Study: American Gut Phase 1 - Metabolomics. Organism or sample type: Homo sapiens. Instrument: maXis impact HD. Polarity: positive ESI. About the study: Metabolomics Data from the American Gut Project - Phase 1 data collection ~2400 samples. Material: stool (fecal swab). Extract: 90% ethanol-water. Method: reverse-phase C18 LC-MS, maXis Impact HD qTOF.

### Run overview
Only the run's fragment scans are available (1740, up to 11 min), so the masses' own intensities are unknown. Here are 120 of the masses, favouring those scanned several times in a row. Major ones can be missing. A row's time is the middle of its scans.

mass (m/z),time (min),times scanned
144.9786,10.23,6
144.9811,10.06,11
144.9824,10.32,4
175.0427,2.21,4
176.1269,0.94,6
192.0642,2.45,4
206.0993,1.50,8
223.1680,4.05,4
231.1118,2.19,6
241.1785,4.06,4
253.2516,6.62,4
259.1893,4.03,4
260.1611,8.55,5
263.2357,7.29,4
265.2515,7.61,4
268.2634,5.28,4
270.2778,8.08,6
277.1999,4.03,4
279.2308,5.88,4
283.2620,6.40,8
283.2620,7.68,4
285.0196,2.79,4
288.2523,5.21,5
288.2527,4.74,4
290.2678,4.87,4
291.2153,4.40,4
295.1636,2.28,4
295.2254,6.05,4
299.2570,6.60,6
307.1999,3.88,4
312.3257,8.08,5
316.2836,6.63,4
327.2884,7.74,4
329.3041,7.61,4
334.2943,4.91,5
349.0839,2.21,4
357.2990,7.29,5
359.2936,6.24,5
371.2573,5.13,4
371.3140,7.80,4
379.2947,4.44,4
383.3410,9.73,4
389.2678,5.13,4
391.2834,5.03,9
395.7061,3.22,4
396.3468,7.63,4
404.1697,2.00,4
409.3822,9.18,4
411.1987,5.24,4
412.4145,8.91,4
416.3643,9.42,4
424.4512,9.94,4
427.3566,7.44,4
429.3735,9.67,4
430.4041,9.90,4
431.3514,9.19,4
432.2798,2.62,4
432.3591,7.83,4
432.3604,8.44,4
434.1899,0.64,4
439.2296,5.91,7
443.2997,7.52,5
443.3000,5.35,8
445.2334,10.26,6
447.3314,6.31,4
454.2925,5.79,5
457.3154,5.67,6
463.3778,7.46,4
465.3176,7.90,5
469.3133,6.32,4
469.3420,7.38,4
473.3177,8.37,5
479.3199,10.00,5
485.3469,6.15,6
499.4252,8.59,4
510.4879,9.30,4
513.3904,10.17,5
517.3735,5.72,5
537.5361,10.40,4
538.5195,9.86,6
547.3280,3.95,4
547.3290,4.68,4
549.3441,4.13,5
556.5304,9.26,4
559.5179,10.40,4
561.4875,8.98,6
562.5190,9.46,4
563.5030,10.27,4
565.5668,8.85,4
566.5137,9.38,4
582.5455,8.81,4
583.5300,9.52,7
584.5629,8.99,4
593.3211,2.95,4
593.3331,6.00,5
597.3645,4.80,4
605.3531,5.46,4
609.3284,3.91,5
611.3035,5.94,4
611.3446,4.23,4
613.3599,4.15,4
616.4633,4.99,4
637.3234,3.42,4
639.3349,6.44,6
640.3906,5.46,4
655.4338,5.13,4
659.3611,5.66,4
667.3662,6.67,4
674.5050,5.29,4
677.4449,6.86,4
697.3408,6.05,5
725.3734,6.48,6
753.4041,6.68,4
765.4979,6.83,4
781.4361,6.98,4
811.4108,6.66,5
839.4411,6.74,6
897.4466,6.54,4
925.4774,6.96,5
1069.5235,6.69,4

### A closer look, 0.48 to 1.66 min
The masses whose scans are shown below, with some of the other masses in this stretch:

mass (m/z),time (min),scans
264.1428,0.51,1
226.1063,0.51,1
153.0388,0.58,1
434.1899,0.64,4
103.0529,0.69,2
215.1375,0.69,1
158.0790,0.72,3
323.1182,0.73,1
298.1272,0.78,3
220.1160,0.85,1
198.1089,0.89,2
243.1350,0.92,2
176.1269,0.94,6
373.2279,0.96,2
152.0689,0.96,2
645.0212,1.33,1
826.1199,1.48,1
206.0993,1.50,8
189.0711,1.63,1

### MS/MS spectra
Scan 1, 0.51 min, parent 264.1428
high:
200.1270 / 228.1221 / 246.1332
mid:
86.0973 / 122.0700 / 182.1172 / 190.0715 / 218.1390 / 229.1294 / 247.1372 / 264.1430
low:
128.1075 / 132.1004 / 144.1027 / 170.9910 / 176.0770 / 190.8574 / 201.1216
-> Ion C11H22NO6+, likely [M+H]+ of C11H21NO6; structure open. (p = 0.92). Likely class: Carboxylic acids and derivatives. A better scan would help confirm this.
Peaks: 182.1172 C10H16NO2+; 200.1270 C10H18NO3+; 228.1221 C11H18NO4+; 246.1332 C11H20NO5+; 264.1430 precursor
Possible structures for C11H21NO6 [M+H]+ (probability): CC(C)CC(NCC(=O)C(O)C(O)CO)C(=O)O, p=17%; CC(C)CC(NCC1(O)OCC(O)C1O)C(=O)O (in silico), p=5%; not listed, p=78%

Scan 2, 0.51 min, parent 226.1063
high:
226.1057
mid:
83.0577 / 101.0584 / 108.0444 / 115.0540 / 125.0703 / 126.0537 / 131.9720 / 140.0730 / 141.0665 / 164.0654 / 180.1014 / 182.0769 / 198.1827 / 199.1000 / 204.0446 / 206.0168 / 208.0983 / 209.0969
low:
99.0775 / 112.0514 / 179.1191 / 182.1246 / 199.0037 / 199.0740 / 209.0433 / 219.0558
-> Ion C11H16NO4+, likely [M+H]+ of C11H15NO4; structure open.

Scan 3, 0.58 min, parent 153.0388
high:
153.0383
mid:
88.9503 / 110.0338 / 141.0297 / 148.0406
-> Ion formula probably C5H5N4O2+. A better scan would help confirm this.

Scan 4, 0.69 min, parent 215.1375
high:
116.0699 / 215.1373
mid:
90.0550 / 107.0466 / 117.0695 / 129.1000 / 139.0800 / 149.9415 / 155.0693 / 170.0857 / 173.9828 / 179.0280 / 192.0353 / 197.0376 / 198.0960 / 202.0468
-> Ion C10H19N2O3+, likely [M+H]+ of C10H18N2O3; structure open. A better scan would help confirm this. (p = 0.85).
Peaks: 90.0550 C3H8NO2+; 116.0699 C5H10NO2+; 117.0695 C9H9+; 129.1000 C6H13N2O+; 155.0693 C8H11O3+; 215.1373 precursor
Possible structures for C10H18N2O3 [M+H]+ (probability): Valylproline, CC(C)C(N)C(=O)N1CCCC1C(=O)O, p=23%; not listed, p=77%

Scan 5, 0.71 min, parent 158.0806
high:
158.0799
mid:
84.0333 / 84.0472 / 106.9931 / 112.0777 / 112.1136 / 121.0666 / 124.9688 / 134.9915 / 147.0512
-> Ion formula probably C7H12NO3+.

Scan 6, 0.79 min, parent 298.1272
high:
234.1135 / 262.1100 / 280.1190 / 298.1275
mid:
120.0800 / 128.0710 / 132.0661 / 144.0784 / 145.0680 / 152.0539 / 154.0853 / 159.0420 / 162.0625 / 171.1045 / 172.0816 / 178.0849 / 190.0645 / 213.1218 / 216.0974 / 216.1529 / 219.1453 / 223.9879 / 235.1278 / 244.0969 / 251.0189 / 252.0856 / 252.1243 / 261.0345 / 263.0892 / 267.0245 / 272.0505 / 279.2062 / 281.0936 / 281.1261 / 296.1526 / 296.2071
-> Ion C14H20NO6+, likely [M+H]+ of C14H19NO6; structure open.

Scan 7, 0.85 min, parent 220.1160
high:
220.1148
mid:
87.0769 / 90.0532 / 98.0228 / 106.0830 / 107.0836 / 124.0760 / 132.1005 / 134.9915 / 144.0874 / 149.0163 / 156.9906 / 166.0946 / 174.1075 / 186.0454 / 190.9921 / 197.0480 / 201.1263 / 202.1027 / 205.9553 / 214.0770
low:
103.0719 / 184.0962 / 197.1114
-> Ion C9H18NO5+, likely [M+H]+ of C9H17NO5; structure open.

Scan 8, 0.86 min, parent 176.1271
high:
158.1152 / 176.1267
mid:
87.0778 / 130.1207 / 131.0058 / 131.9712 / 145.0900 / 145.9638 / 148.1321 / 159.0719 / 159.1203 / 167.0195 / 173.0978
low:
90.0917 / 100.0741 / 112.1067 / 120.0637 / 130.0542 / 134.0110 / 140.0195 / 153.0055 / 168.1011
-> Ion C8H18NO3+, likely [M+H]+ of C8H17NO3; structure open.

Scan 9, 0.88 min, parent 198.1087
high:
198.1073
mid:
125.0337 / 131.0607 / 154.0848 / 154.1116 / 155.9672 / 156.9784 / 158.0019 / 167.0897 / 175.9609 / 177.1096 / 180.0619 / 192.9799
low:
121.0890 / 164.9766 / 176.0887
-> Comes out with scan 8, and together they fit one molecule, C8H17NO3, as [M+H]+ there and [M+Na]+ here. So this ion is probably C8H17NNaO3+.

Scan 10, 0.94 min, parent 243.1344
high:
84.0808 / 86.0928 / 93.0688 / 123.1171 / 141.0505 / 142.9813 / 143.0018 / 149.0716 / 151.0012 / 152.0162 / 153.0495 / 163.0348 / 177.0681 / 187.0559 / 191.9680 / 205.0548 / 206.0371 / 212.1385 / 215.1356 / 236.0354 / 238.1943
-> Ion formula probably C11H19N2O4+. A better scan would help confirm this.

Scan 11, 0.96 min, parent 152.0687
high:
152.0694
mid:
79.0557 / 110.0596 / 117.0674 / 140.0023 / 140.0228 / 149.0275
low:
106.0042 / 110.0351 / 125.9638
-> Ion formula probably C8H10NO2+. A better scan would help confirm this.

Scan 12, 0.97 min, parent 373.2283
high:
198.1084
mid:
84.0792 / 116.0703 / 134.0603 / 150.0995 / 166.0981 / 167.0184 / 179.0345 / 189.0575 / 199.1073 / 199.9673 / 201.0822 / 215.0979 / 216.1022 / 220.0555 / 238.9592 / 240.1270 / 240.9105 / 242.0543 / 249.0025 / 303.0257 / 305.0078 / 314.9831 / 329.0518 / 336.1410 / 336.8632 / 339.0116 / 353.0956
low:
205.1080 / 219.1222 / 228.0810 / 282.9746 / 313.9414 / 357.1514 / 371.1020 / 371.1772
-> Appears at about the same time as scan 8, and together they fit one molecule, C8H17NO3, as [M+H]+ there and [2M+Na]+ here. From this scan alone: Low-mass fragments fit 116.0703 C5H10NO2+, 84.0792 C5H10N+.

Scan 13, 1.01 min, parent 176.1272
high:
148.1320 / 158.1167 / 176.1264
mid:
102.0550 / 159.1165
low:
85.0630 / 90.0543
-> Ion C8H18NO3+, likely [M+H]+ of C8H17NO3; structure open. (p = 0.87).
Peaks: 85.0630 C5H9O+; 90.0543 C3H8NO2+; 102.0550 C4H8NO2+; 148.1320 C7H18NO2+; 158.1167 C8H16NO2+; 176.1264 precursor

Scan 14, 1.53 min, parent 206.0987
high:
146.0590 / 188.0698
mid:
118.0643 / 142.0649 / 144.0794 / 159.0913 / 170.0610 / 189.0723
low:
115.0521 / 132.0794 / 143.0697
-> Low-mass fragments fit 144.0794 C10H10N+, 118.0643 C8H8N+.

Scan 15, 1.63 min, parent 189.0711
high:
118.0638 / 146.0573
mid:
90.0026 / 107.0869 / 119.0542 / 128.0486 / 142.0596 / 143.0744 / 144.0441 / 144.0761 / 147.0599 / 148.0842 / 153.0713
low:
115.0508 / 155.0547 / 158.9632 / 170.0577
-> Unknown.

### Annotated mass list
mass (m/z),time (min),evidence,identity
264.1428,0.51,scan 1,probably C11H21NO6 [M+H]+
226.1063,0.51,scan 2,probably C11H15NO4 [M+H]+
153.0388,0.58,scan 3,tentatively C5H5N4O2+
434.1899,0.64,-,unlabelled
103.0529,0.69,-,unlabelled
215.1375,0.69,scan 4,probably C10H18N2O3 [M+H]+
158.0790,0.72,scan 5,tentatively C7H12NO3+
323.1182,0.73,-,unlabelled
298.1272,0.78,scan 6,probably C14H19NO6 [M+H]+
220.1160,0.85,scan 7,probably C9H17NO5 [M+H]+
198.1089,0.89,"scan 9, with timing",probably [M+Na]+ of the molecule that gives 176.1269 (C8H17NO3)
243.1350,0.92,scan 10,tentatively C11H19N2O4+
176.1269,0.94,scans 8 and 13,probably C8H17NO3 [M+H]+
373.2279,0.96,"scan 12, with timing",probably [2M+Na]+ of the molecule that gives 176.1269 (C8H17NO3)
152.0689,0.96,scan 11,tentatively C8H10NO2+
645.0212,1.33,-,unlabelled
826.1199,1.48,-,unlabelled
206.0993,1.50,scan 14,unlabelled
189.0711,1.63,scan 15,unlabelled

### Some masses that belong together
- At 0.94 min, 3 masses probably come from one molecule, C8H17NO3: 176.1269 [M+H]+, 198.1089 [M+Na]+ and 373.2279 [2M+Na]+.